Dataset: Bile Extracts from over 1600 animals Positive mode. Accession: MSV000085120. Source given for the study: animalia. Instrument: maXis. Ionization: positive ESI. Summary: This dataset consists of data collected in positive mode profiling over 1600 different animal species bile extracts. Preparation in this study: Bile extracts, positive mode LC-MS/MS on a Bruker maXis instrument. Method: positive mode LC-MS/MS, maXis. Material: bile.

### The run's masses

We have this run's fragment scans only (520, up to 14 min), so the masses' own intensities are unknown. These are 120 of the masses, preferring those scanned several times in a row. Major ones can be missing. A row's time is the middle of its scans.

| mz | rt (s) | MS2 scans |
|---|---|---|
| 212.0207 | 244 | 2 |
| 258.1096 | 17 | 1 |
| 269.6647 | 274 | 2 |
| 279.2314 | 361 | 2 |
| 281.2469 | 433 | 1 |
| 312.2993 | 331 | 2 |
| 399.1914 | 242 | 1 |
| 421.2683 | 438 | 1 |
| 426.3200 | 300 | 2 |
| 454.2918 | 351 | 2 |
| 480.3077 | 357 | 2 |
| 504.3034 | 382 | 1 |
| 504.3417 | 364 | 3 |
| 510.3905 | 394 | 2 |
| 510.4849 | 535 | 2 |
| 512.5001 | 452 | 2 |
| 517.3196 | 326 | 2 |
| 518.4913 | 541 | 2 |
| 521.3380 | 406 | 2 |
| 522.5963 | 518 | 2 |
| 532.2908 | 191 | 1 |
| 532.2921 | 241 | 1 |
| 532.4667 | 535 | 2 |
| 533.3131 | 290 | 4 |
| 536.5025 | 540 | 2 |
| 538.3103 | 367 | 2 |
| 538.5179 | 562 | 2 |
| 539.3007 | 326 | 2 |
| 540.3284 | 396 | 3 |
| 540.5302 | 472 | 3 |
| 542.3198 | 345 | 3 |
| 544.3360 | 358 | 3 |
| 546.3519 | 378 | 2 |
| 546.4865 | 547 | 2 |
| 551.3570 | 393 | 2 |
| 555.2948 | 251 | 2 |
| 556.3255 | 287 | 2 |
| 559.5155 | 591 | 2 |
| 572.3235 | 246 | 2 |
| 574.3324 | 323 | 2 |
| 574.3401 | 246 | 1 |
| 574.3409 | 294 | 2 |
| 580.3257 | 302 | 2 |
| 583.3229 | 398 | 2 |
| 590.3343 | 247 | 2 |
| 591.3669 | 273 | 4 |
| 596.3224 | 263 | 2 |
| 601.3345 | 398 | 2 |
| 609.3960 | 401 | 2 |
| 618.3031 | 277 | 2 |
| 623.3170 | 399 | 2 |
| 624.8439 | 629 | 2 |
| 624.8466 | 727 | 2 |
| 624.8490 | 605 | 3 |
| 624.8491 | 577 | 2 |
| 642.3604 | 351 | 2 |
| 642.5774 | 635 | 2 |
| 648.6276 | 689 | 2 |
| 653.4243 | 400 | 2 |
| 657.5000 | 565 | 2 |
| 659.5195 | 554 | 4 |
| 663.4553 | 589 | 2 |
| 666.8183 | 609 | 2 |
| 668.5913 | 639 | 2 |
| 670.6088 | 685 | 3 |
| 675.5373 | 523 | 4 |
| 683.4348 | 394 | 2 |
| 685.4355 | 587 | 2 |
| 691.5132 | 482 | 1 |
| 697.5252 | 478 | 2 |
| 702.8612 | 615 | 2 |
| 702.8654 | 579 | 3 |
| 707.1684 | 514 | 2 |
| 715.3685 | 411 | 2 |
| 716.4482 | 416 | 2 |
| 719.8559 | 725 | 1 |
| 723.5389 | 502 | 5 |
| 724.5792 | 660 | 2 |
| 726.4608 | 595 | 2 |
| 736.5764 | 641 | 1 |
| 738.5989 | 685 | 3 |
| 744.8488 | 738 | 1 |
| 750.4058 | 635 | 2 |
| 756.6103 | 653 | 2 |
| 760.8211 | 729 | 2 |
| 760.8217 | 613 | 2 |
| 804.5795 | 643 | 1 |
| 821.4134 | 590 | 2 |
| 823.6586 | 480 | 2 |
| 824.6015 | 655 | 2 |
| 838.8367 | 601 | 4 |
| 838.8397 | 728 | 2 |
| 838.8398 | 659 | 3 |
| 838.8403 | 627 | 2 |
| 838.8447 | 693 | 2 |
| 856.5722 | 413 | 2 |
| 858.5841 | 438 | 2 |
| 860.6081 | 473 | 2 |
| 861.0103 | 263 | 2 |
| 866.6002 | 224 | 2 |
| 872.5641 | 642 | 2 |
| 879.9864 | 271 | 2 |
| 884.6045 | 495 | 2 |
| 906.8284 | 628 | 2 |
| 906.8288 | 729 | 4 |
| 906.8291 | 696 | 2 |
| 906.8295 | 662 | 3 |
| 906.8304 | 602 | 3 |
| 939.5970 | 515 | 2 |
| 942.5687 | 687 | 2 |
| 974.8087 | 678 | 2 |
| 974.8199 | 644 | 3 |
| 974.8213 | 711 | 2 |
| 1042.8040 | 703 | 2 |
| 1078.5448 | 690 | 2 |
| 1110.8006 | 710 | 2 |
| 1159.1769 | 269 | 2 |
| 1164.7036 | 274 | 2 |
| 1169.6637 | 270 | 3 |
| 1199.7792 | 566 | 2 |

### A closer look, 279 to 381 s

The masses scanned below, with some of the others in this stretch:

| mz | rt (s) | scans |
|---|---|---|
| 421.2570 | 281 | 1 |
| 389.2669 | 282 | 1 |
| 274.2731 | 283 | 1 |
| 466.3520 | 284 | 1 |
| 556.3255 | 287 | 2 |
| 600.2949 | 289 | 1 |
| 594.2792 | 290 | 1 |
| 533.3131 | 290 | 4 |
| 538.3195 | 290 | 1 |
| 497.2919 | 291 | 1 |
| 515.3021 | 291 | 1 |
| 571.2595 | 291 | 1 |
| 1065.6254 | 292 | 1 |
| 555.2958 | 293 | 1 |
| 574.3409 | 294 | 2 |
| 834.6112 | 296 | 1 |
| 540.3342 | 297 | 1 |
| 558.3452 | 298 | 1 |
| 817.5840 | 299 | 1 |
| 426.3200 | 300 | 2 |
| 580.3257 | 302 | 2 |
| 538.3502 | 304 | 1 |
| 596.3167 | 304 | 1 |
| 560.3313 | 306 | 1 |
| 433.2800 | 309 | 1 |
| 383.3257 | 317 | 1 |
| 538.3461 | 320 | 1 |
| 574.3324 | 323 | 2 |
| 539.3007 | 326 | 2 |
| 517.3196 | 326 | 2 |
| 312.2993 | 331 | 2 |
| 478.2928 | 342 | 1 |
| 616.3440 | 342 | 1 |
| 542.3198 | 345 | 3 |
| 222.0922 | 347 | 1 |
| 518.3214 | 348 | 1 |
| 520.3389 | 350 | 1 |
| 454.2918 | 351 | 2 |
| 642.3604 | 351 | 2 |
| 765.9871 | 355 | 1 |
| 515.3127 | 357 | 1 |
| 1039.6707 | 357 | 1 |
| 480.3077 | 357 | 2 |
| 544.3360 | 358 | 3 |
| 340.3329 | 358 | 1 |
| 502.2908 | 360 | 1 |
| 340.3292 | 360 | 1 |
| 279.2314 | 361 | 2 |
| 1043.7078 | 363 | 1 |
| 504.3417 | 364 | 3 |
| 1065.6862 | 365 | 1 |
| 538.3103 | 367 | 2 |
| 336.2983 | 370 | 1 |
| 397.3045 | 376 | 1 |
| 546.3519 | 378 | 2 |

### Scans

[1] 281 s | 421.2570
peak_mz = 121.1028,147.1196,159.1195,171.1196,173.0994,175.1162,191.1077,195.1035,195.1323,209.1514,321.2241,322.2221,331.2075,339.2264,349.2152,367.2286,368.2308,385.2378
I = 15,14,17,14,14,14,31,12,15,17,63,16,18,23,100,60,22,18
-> Ion C24H37O6+, likely [M+H]+ of C24H36O6; structure open.
Peak formulas, by exact mass: 385.2378: C24H33O4+ (loss of 2 H2O); 367.2286: C24H31O3+ (loss of 3 H2O); 349.2152: C24H29O2+; 331.2075: C24H27O+; 321.2241: C23H29O+; 195.1035: C11H15O3+; 191.1077: C12H15O2+; 121.1028: C9H13+

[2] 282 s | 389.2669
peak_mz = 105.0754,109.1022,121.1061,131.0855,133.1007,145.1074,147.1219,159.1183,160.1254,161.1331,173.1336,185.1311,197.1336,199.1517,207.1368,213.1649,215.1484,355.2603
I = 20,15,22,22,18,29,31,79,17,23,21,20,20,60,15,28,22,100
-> Composition C24H37O4+; not identified further.

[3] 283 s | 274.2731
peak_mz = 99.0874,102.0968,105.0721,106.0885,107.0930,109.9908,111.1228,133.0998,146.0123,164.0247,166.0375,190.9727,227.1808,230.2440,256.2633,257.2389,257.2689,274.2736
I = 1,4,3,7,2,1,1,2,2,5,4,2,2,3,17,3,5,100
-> Best ion formula, uncertain: C16H36NO2+.

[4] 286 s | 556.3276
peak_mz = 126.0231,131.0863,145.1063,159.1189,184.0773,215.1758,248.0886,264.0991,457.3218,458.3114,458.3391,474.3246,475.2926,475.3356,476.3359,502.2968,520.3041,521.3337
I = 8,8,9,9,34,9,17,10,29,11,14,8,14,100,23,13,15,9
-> Best ion formula, uncertain: C29H50NO7S+. Class: Steroids and steroid derivatives. A better scan would help confirm this.
Peak formulas, by exact mass: 476.3359: C28H46NO5+ (loss of CH4O2S); 184.0773: C12H10NO+; 145.1063: C8H17S+; 131.0863: C10H11+; 126.0231: C2H8NO3S+

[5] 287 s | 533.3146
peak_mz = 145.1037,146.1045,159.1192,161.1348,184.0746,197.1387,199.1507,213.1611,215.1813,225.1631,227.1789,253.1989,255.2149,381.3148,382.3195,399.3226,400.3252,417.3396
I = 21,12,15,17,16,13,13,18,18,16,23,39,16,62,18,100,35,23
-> Composition C27H49O8S+; not identified further.

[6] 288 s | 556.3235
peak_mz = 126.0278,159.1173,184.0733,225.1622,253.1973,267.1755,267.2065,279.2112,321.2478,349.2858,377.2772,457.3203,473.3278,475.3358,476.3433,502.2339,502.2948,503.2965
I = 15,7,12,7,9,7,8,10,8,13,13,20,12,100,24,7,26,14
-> Best ion formula, uncertain: C29H50NO7S+. A better scan would help confirm this.

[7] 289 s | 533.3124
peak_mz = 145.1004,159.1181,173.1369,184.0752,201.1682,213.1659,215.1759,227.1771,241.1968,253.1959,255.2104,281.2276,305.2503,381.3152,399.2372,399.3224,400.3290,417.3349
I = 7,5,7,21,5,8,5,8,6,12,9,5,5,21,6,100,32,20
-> Composition C27H49O8S+; not identified further. Some main peaks are unassigned, so the spectrum may be mixed.

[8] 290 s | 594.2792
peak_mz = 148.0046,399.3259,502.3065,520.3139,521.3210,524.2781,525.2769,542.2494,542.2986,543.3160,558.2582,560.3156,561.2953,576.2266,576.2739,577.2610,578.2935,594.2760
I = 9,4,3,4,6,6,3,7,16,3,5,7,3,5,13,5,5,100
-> Losses from the precursor: H2O to 576.2739, 2 H2O to 558.2582.

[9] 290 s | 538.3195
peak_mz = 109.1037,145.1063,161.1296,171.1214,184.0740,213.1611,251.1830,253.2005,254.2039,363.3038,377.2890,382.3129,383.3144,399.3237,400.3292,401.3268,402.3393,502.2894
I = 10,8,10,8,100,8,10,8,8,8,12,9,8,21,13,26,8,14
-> Candidate ion formulas, none certain: C29H48NO6S+, score 0.25.

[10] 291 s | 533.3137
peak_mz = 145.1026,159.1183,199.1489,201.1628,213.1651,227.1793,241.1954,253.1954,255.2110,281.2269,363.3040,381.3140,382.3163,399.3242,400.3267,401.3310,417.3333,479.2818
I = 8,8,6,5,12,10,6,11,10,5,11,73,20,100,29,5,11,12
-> Composition C27H49O8S+; not identified further. Some main peaks are unassigned, so the spectrum may be mixed.

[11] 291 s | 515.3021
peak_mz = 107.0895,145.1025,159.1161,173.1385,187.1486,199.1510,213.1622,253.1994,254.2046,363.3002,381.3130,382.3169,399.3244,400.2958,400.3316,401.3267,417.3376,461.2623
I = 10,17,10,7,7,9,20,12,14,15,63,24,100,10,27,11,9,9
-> Composition C27H47O7S+; not identified further. Some main peaks are unassigned, so the spectrum may be mixed.

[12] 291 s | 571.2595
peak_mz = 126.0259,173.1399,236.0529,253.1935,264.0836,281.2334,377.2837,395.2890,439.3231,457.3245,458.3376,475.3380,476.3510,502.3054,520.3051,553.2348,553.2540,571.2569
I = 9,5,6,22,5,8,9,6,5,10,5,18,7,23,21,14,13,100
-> Losses from the precursor: H2O to 553.2540.

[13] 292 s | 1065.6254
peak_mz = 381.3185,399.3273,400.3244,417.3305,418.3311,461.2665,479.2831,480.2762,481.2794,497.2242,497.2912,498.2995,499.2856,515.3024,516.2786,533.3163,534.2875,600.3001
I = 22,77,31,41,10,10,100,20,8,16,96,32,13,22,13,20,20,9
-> Composition C54H97O16S2+; not identified further. A better scan would help confirm this.
Peak formulas, by exact mass: 461.2665: C30H37O4+
Candidates for C27H48O8S [2M+H]+, with the chance of each: 5b-Cyprinol sulfate, CC(CCCC(CO)COS(=O)(=O)O)C1CCC2C3C(O)CC4CC(O)CCC4(C)C3CC(O)C12C 0.20; CC(CCCC(CO)COS(=O)(=O)O)C1CCC2C3C(O)CC4CC(O)CCC4(C)C3C(O)CC12C 0.05; CC(CCCC(C)(O)COS(=O)(=O)O)C1CCC2C3C(O)CC4CC(O)CCC4(C)C3CC(O)C12C 0.03; not listed 0.72

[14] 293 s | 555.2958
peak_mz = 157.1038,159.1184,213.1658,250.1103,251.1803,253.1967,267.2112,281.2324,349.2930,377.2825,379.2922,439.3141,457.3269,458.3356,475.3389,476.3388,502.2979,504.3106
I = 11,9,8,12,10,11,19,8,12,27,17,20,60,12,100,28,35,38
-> Ion C27H48NaO8S+, likely [M+Na]+ of C27H48O8S; structure open.
Peak formulas, by exact mass: 475.3389: C27H48NaO5+ (loss of SO3); 457.3269: C27H46NaO4+ (loss of H2O4S); 379.2922: C20H43O4S+ (loss of C7H5NaO4); 281.2324: C18H33S+; 159.1184: C12H15+; 157.1038: C9H17S+

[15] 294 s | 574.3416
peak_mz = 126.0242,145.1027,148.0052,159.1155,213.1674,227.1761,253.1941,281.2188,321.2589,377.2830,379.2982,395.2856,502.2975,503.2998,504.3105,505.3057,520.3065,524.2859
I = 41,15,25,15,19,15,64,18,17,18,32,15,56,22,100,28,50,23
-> [M+H]+ of C29H51NO8S; probably CC(CCC(O)C(C)C(=O)NCCS(=O)(=O)O)C1CCC2C3C(O)CC4CC(O)CCC4(C)C3CC(O)C12C or a near isomer. A better scan would help confirm this.
Peak formulas, by exact mass: 502.2975: C29H44NO4S+; 395.2856: C20H43O5S+ (loss of C9H9NO3); 379.2982: C27H39O+; 377.2830: C27H37O+; 321.2589: C21H37S+; 253.1941: C19H25+; 213.1674: C13H25S+; 148.0052: C4H6NO3S+; 145.1027: C11H13+
Candidates for C29H51NO8S [M+H]+, with the chance of each: CC(CCC(O)C(C)C(=O)NCCS(=O)(=O)O)C1CCC2C3C(O)CC4CC(O)CCC4(C)C3CC(O)C12C 0.27; not listed 0.73

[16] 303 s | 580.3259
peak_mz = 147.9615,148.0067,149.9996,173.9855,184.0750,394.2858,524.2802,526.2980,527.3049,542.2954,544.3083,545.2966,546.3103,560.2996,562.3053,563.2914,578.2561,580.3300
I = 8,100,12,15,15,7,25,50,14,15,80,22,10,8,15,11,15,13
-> Best ion formula, uncertain: C29H51NNaO7S+. Class: Steroids and steroid derivatives.
Peak formulas, by exact mass: 580.3300: precursor; 173.9855: C5H4NO4S+; 148.0067: C4H6NO3S+
Candidates for C29H51NO7S [M+Na]+, with the chance of each: CC(CCC(O)C(C)C(=O)NCCS(=O)(=O)O)C1CCC2C3C(O)CC4CC(O)CCC4(C)C3CCC12C (in silico) 0.07; CC(CCCC(C)C1CCC2C3C(O)CC4CC(O)CCC4(C)C3CC(O)C12C)C(=O)NCCS(=O)(=O)O 0.04; CC(CCC(O)C(C)C(=O)NCCS(=O)(=O)O)C1CCC2C3CCC4CC(O)CCC4(C)C3CC(O)C12C (in silico) 0.03; not listed 0.86

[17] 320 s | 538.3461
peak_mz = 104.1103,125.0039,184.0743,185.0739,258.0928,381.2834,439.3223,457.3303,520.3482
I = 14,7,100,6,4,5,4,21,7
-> Ion C26H53NO8P+, likely [M+H]+ of C26H52NO8P; structure open.
Peak formulas, by exact mass: 457.3303: C22H50O7P+ (loss of C4H3NO); 184.0743: C5H15NO4P+

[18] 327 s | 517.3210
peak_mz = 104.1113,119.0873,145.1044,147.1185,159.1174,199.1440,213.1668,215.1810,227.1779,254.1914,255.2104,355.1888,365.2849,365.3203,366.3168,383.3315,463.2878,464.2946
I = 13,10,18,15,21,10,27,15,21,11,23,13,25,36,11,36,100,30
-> Ion C27H49O7S+, likely [M+H]+ of C27H48O7S; structure open. Class: Steroids and steroid derivatives.
Peak formulas, by exact mass: 463.2878: C27H43O4S+ (loss of 3 H2O); 383.3315: C24H47OS+ (loss of C3H2O6); 255.2104: C19H27+; 227.1779: C17H23+; 215.1810: C16H23+; 213.1668: C13H25S+; 159.1174: C12H15+; 147.1185: C11H15+; 145.1044: C8H17S+; 119.0873: C9H11+
Candidates for C27H48O7S [M+H]+, with the chance of each: CC(CCCC(C)C1CCC2C3C(O)CC4CC(O)CCC4(C)C3CC(O)C12C)COS(=O)(=O)O (in silico) 0.13; not listed 0.87

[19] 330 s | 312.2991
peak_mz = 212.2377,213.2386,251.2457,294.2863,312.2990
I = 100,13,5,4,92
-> Candidate ion formulas, none certain: C18H38N3O+, score 0.82. If right, neutral C18H37N3O, [M+H]+.

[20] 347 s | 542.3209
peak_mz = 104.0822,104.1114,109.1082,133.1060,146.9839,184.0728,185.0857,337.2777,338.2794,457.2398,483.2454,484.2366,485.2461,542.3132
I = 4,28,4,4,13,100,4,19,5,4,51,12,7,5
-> Best ion formula, uncertain: C26H50NNaO7P+. Class: Glycerophospholipids.
Peak formulas, by exact mass: 483.2454: C23H41NaO7P+ (loss of C3H9N); 146.9839: C4H4O4P+

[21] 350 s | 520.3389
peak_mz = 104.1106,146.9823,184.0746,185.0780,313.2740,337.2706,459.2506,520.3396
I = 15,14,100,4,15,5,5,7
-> A weak lead: LPC 18:2, C26H50NO7P, [M+H]+.
Peak formulas, by exact mass: 520.3396: precursor; 313.2740: C19H37O3+

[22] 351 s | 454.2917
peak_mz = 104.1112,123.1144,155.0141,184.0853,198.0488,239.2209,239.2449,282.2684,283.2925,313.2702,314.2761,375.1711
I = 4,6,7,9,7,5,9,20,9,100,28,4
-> Composition C21H45NO7P+; not identified further. A better scan would help confirm this.

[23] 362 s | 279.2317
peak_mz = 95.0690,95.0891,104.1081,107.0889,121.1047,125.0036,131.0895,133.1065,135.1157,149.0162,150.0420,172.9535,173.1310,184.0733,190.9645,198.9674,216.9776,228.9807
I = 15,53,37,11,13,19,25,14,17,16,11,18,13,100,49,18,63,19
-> Low-mass fragments fit 104.1081 C5H14NO+. Commonly read as 104.1081 (choline), though other structures fit.

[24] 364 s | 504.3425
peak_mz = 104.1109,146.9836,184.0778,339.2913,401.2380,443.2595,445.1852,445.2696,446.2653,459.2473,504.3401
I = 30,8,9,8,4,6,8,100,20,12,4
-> A weak lead: LPC O-16:0, C24H52NO6P, [M+Na]+.
Peak formulas, by exact mass: 504.3401: precursor; 446.2653: C20H42NNaO6P+ (loss of C4H10); 445.2696: C21H43NaO6P+ (loss of C3H9N); 339.2913: C21H39O3+

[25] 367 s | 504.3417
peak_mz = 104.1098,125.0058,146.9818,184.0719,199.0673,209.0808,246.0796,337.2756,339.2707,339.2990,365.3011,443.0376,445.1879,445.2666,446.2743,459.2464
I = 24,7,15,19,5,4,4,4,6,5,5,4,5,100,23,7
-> A weak lead: LPC O-16:0, C24H52NO6P, [M+Na]+.
Peak formulas, by exact mass: 445.2666: C21H43NaO6P+ (loss of C3H9N); 337.2756: C21H37O3+; 146.9818: C2H5NaO4P+

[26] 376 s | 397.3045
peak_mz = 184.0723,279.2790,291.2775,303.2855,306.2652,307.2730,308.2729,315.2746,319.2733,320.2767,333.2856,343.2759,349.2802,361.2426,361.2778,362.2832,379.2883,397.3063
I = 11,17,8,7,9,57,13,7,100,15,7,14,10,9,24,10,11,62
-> Best ion formula, uncertain: C22H41N2O4+. This spectrum alone may not be enough to confirm it.
Peak formulas, by exact mass: 397.3063: precursor; 343.2759: C22H35N2O+ (loss of 3 H2O); 319.2733: C20H35N2O+ (loss of C2H6O3); 307.2730: C19H35N2O+ (loss of C3H6O3); 306.2652: C16H36NO4+ (loss of C6H5N); 291.2775: C19H35N2+ (loss of C3H6O4); 279.2790: C18H35N2+ (loss of C4H6O4)

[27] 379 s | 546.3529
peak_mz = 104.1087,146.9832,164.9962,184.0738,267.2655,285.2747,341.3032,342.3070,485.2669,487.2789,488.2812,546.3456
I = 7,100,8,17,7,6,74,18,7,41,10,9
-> Likely the lipid LPC 18:0 (C26H54NO7P, [M+Na]+).
Peak formulas, by exact mass: 487.2789: C23H45NaO7P+ (loss of C3H9N); 341.3032: C21H41O3+; 104.1087: C5H14NO+

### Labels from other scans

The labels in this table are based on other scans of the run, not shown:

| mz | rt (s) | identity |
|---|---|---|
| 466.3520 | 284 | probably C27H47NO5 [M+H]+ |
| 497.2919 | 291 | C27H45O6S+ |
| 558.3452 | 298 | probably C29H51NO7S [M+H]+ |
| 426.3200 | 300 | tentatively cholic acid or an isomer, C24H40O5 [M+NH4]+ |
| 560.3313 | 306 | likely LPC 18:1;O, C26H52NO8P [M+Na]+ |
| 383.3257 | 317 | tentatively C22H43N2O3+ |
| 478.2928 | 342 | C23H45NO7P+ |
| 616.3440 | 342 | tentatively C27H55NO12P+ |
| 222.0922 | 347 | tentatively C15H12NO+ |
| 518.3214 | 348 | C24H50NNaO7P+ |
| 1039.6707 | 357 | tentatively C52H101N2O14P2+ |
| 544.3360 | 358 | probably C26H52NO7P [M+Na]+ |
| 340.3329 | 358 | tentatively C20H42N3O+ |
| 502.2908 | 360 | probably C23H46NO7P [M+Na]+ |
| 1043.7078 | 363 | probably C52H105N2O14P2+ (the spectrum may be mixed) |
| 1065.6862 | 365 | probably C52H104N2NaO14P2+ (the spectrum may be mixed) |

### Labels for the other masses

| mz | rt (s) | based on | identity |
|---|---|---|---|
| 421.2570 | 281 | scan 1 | probably C24H36O6 [M+H]+ |
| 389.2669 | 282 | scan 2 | probably C24H37O4+ |
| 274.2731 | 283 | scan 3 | tentatively C16H36NO2+ |
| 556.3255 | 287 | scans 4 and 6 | tentatively C29H50NO7S+ |
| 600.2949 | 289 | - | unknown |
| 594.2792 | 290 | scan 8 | unknown |
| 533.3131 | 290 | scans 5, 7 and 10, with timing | probably [M+H]+ of the molecule that gives 555.2958 (C27H48O8S) |
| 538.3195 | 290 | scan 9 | unknown |
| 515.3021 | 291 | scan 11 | probably C27H47O7S+ (the spectrum may be mixed) |
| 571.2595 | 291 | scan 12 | unknown |
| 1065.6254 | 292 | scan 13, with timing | probably [2M+H]+ of the molecule that gives 555.2958 (C27H48O8S) |
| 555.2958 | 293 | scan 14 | probably C27H48O8S [M+Na]+ |
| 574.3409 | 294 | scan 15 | likely CC(CCC(O)C(C)C(=O)NCCS(=O)(=O)O)C1CCC2C3C(O)CC4CC(O)CCC4(C)C3CC(O)C12C or an isomer, C29H51NO8S [M+H]+ |
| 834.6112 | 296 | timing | probably [2M+NH4]+ of the molecule that gives 426.3200 (tentatively cholic acid or an isomer) |
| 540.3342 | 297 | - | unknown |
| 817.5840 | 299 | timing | probably [2M+H]+ of the molecule that gives 426.3200 (tentatively cholic acid or an isomer) |
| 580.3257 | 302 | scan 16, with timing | probably [M+Na]+ of the molecule that gives 558.3452 (C29H51NO7S) |
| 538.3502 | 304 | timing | probably [M+H]+ of the molecule that gives 560.3313 (likely LPC 18:1;O) |
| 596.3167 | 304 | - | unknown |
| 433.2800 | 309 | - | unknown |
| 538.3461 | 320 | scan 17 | probably C26H52NO8P [M+H]+ |
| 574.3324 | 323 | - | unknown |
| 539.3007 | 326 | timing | probably [M+Na]+ of the molecule that gives 517.3196 (C27H48O7S) |
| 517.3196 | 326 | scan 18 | probably C27H48O7S [M+H]+ |
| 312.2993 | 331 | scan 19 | unknown |
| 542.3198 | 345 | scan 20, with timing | probably [M+Na]+ of the molecule that gives 520.3389 (tentatively LPC 18:2) |
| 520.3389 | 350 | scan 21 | tentatively LPC 18:2, C26H50NO7P [M+H]+ |
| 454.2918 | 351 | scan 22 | probably C21H45NO7P+ |
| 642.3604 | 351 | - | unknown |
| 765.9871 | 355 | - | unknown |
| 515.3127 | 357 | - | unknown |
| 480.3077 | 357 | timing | probably [M+H]+ of the molecule that gives 502.2908 (C23H46NO7P) |
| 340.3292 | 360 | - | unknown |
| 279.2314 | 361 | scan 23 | unknown |
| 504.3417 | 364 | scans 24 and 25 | tentatively LPC O-16:0, C24H52NO6P [M+Na]+ |
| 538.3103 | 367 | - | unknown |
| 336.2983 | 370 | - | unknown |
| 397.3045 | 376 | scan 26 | tentatively C22H41N2O4+ |
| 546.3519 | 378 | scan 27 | likely LPC 18:0, C26H54NO7P [M+Na]+ |

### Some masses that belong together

- At 293 s, 3 masses probably come from one molecule, C27H48O8S: 555.2958 [M+Na]+, 533.3131 [M+H]+ and 1065.6254 [2M+H]+.
- At 298 s, 2 masses probably come from one molecule, C29H51NO7S: 558.3452 [M+H]+ and 580.3257 [M+Na]+.
- At 300 s, 3 masses probably come from one molecule, tentatively cholic acid or an isomer (C24H40O5): 426.3200 [M+NH4]+, 817.5840 [2M+H]+ and 834.6112 [2M+NH4]+.
- At 306 s, 2 masses probably come from one molecule, likely LPC 18:1;O (C26H52NO8P): 560.3313 [M+Na]+ and 538.3502 [M+H]+.
- At 326 s, 2 masses probably come from one molecule, C27H48O7S: 517.3196 [M+H]+ and 539.3007 [M+Na]+.
- At 350 s, 2 masses probably come from one molecule, tentatively LPC 18:2 (C26H50NO7P): 520.3389 [M+H]+ and 542.3198 [M+Na]+.
- At 360 s, 2 masses probably come from one molecule, C23H46NO7P: 502.2908 [M+Na]+ and 480.3077 [M+H]+.